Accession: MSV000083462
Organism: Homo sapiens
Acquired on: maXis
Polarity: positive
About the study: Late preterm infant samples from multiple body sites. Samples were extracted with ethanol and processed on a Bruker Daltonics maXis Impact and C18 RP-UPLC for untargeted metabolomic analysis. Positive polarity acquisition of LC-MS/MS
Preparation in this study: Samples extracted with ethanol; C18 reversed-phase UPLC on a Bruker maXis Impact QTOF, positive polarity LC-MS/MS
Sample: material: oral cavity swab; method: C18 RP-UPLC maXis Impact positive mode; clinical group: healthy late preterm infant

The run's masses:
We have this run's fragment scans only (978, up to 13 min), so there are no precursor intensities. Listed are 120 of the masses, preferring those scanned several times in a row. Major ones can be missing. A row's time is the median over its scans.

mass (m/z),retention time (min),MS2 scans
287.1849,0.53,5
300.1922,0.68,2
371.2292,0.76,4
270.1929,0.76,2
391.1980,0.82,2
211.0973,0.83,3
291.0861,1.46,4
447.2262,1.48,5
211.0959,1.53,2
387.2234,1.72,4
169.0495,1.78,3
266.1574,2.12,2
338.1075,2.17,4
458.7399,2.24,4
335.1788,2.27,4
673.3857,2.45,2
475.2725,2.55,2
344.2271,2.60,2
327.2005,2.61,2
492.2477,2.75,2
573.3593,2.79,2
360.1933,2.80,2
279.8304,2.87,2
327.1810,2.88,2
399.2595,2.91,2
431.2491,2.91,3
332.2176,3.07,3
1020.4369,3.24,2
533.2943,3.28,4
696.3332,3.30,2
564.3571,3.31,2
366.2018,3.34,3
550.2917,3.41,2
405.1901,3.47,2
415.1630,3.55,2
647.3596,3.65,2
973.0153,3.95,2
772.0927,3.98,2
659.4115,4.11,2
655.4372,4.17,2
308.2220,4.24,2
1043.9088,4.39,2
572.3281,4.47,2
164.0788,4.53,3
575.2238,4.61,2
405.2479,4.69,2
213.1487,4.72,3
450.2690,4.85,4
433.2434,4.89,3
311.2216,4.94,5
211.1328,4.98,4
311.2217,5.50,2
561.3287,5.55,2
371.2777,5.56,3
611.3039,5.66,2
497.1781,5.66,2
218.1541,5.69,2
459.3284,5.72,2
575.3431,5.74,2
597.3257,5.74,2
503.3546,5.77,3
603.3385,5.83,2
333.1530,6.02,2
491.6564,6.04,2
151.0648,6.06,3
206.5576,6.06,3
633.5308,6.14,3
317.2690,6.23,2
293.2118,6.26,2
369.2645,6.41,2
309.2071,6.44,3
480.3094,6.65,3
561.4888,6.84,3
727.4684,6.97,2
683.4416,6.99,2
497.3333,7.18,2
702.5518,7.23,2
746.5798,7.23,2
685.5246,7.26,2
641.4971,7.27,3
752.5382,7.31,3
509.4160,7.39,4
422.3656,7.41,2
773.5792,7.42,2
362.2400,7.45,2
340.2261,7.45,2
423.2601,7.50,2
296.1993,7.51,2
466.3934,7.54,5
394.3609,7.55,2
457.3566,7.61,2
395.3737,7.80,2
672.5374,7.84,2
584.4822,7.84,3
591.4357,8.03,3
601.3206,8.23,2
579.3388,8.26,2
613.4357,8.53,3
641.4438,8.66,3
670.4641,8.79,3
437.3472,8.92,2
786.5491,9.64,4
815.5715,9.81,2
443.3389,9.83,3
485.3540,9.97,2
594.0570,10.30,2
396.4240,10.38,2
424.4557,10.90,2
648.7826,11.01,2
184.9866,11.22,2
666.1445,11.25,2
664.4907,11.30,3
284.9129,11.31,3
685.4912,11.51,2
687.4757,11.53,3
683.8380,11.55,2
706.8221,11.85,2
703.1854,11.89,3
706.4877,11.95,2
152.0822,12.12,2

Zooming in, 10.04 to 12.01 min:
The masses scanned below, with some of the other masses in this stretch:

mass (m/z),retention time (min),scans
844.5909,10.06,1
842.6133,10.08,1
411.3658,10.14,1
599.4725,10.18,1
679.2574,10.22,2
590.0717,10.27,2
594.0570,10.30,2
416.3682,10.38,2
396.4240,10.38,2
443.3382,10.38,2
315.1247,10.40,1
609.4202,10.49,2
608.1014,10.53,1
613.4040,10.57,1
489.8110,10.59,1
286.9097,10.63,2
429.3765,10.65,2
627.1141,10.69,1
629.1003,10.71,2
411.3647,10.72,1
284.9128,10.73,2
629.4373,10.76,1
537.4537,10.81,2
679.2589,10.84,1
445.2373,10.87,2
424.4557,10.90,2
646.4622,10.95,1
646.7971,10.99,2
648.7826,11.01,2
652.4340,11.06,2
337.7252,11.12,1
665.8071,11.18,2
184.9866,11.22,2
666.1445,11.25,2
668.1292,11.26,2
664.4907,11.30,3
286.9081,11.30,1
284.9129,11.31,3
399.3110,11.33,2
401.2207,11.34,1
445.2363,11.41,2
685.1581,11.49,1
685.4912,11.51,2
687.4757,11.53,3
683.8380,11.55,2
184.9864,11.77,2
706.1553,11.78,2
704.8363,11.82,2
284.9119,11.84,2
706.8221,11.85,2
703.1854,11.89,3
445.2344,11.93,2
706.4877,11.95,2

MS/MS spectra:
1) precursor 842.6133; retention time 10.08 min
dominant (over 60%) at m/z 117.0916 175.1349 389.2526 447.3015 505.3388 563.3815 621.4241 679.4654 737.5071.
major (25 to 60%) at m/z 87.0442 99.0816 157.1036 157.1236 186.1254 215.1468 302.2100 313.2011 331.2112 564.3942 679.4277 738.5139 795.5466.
Low-mass fragments fit 157.1236 C9H17O2+, 99.0816 C6H11O+, 87.0442 C4H7O2+.

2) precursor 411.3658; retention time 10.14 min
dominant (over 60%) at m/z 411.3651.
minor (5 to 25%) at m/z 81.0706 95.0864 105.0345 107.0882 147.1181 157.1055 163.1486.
Tentative composition C29H47O+. This scan alone may not settle the call. Estimated probability 0.85.
Chance of each structure for C29H46O [M+H]+: Stigmasta-3,5-dien-7-one, CCC(CCC(C)C1CCC2C3C(=O)C=C4C=CCCC4(C)C3CCC12C)C(C)C (0.16); CCC(CCC(C)C1CCC2C3=CC=C4CC(O)C=CC4(C)C3CCC21C)C(C)C (0.15); CCC(C=CC(C)C1CCC2C3CC(=O)C4CC=CCC4(C)C3CCC12C)C(C)C (0.10); none of these (0.59)
Assigned peaks: 411.3651 C29H47O+ precursor; 163.1486 C12H19+; 105.0345 C7H5O+; 95.0864 C7H11+; 81.0706 C6H9+

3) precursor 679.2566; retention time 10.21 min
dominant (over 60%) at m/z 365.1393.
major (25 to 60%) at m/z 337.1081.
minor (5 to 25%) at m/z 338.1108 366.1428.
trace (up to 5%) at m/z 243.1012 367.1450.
Tentative formulas, best first: C33H43O15+, score 0.27.

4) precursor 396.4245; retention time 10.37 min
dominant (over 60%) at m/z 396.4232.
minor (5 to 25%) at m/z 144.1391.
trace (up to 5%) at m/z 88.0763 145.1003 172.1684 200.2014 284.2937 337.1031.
Tentative composition C26H54NO+. Estimated probability 0.73.
Chance of each structure for C26H53NO [M+H]+: 16-methyl-N-octylheptadecanamide, CCCCCCCCNC(=O)CCCCCCCCCCCCCCC(C)C (0.06); N-octadecyloctanamide, CCCCCCCCCCCCCCCCCCNC(=O)CCCCCCC (0.06); none of these (0.88)
Assigned peaks: 396.4232 C26H54NO+ precursor; 284.2937 C18H38NO+; 200.2014 C12H26NO+; 172.1684 C10H22NO+; 144.1391 C8H18NO+; 88.0763 C4H10NO+

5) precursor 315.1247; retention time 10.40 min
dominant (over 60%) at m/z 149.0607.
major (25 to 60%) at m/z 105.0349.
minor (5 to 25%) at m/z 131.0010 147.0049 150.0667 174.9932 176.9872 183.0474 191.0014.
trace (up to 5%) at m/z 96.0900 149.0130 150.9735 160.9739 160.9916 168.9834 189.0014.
[M+H]+ of C18H18O5; probably Diethylene glycol dibenzoate, O=C(OCCOCCOC(=O)c1ccccc1)c1ccccc1 or a near isomer. Estimated probability 0.85.
Chance of each structure for C18H18O5 [M+H]+: Diethylene glycol dibenzoate, O=C(OCCOCCOC(=O)c1ccccc1)c1ccccc1 (0.43); none of these (0.57)
Assigned peaks: 149.0607 C9H9O2+

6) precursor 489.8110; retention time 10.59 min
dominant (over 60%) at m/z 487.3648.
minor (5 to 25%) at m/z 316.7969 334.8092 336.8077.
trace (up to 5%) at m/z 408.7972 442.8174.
Reads as inorganic or metal-containing ion. Estimated probability 0.80.

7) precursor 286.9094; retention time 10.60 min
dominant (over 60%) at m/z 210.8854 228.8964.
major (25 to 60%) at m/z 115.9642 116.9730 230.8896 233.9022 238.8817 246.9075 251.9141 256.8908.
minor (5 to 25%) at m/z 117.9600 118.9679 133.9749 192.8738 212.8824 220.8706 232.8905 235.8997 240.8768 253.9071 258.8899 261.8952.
Reads as inorganic or metal-containing ion. Estimated probability 0.80.

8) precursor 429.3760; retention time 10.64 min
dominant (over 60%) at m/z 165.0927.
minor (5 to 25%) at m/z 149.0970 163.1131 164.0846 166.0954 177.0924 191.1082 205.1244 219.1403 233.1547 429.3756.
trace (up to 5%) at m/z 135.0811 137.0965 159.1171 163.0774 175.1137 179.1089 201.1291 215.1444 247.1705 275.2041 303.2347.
Ion formula C29H49O2+; adduct and structure open. This scan alone may not settle the call. Some main peaks are unassigned, so the spectrum may be mixed.

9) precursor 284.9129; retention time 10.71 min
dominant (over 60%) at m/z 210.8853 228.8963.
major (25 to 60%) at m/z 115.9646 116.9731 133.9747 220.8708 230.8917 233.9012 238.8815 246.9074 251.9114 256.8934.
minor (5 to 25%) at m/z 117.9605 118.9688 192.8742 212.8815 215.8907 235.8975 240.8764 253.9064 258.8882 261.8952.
Reads as inorganic or metal-containing ion. Estimated probability 0.80.

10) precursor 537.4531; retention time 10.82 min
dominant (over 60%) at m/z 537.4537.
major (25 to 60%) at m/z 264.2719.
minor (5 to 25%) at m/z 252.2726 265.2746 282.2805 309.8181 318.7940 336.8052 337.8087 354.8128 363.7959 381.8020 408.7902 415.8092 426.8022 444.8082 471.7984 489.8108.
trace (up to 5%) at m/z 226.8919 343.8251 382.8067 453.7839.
Tentative composition C31H62NaO5+. Another ion of the same compound would help confirm this. Some main peaks are unassigned, so the spectrum may be mixed.

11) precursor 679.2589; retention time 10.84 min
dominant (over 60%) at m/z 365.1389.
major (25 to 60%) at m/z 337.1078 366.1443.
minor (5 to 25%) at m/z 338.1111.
Tentative formulas, best first: C33H43O15+, score 0.36; C31H44NaO15+, score 0.08.

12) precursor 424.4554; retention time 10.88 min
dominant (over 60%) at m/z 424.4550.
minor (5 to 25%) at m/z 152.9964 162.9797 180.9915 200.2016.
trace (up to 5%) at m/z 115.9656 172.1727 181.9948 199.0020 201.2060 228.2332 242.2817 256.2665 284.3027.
Tentative composition C28H58NO+. This scan alone may not settle the call.

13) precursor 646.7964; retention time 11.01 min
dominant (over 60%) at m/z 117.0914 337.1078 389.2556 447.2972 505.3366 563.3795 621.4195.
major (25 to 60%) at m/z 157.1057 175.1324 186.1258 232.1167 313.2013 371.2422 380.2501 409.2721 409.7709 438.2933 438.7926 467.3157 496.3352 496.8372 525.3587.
No annotation.

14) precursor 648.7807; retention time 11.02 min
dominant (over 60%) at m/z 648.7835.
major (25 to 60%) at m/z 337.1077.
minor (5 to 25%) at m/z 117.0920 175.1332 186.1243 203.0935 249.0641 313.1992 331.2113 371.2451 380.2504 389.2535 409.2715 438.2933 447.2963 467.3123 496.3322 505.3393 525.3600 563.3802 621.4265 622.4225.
Low-mass fragments fit 117.0920 C6H13O2+.

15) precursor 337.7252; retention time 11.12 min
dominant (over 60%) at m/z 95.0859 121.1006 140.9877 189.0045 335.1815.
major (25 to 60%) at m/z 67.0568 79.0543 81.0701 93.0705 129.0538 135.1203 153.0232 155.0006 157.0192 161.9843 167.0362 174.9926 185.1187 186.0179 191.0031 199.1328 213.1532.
Low-mass fragments fit 95.0859 C7H11+, 93.0705 C7H9+, 81.0701 C6H9+, 79.0543 C6H7+.

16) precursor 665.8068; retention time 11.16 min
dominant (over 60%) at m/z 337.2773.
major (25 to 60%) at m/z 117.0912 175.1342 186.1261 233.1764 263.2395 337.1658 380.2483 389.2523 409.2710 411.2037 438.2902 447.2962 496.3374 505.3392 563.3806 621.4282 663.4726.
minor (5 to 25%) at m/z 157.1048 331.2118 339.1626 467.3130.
Not annotated.

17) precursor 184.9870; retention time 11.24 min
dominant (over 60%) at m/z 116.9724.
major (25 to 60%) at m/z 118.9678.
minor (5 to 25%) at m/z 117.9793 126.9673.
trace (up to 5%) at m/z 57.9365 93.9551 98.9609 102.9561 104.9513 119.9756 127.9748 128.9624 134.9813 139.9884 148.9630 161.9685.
Reads as inorganic or metal-containing ion. Estimated probability 0.80.

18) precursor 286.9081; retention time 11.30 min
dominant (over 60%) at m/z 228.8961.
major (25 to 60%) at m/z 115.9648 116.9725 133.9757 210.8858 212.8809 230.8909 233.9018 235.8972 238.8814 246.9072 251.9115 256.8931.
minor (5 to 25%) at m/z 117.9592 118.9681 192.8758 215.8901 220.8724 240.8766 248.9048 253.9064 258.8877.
Reads as inorganic or metal-containing ion. Estimated probability 0.80.

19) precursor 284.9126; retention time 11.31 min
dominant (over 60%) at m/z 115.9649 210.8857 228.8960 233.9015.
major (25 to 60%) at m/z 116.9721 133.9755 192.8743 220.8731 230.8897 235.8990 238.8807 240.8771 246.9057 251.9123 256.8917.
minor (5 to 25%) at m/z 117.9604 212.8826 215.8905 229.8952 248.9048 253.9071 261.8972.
Reads as inorganic or metal-containing ion. Estimated probability 0.80.

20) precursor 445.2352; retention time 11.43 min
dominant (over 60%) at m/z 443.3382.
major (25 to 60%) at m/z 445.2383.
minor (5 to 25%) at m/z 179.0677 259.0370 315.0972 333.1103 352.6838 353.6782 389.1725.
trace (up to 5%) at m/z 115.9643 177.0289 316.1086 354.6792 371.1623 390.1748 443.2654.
Tentative composition C20H39NaO7P+. Another ion of the same compound would help confirm this. Some main peaks are unassigned, so the spectrum may be mixed.

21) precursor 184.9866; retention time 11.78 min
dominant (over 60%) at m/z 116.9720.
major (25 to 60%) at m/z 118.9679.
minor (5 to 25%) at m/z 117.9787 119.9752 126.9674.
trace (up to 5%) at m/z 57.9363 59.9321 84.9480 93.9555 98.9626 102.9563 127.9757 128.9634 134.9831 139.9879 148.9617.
Reads as inorganic or metal-containing ion. Estimated probability 0.80.

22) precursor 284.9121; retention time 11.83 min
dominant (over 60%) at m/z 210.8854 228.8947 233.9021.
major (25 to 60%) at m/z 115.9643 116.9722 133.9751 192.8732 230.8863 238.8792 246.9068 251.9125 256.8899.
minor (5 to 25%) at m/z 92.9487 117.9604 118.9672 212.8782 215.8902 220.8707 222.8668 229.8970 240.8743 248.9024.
Reads as inorganic or metal-containing ion. Estimated probability 0.80.

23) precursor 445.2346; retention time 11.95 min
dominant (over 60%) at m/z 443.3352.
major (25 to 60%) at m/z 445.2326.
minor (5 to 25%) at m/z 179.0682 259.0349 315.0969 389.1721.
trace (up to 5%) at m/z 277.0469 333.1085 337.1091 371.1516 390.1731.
Tentative composition C20H39NaO7P+. Some main peaks are unassigned, so the spectrum may be mixed.

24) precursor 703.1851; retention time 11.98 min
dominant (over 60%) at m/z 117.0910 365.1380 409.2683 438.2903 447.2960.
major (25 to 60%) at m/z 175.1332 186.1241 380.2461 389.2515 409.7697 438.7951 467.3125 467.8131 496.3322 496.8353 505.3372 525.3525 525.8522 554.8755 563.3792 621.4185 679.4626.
No confident match or formula.

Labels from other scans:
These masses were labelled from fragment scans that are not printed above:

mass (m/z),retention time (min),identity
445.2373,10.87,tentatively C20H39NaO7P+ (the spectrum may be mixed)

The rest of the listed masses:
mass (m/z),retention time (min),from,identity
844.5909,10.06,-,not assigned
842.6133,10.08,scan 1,not assigned
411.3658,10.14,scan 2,tentatively C29H47O+
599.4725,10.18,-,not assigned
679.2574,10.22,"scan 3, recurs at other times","not assigned (perhaps background, or a peak's tail)"
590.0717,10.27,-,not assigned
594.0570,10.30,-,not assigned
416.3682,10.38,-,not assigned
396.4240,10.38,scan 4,tentatively C26H54NO+
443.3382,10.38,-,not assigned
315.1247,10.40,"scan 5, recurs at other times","likely Diethylene glycol dibenzoate or an isomer, C18H18O5 [M+H]+, usually a lab contaminant (perhaps background, or a peak's tail)"
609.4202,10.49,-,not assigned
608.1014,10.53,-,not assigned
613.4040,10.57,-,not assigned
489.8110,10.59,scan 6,probably an inorganic or metal-containing ion
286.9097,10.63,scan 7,probably an inorganic or metal-containing ion
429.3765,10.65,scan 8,probably C29H49O2+ (the spectrum may be mixed)
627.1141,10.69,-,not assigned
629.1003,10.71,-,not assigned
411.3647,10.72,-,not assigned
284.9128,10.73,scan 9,probably an inorganic or metal-containing ion
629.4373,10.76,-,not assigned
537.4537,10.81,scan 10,tentatively C31H62NaO5+ (the spectrum may be mixed)
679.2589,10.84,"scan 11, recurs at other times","not assigned (perhaps background, or a peak's tail)"
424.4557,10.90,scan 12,tentatively C28H58NO+
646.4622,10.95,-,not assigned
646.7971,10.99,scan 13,not assigned
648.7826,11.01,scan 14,not assigned
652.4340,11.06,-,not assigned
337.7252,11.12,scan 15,not assigned
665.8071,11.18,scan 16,not assigned
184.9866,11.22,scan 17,probably an inorganic or metal-containing ion
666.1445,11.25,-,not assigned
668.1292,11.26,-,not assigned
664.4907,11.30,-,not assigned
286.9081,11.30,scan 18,probably an inorganic or metal-containing ion
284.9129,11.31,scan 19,probably an inorganic or metal-containing ion
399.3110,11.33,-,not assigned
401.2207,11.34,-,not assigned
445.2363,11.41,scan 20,tentatively C20H39NaO7P+ (the spectrum may be mixed)
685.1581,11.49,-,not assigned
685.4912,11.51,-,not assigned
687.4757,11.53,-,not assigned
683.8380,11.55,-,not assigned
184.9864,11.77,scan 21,probably an inorganic or metal-containing ion
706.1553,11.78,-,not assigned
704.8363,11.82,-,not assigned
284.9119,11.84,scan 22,probably an inorganic or metal-containing ion
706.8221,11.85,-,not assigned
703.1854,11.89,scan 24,not assigned
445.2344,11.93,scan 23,tentatively C20H39NaO7P+ (the spectrum may be mixed)
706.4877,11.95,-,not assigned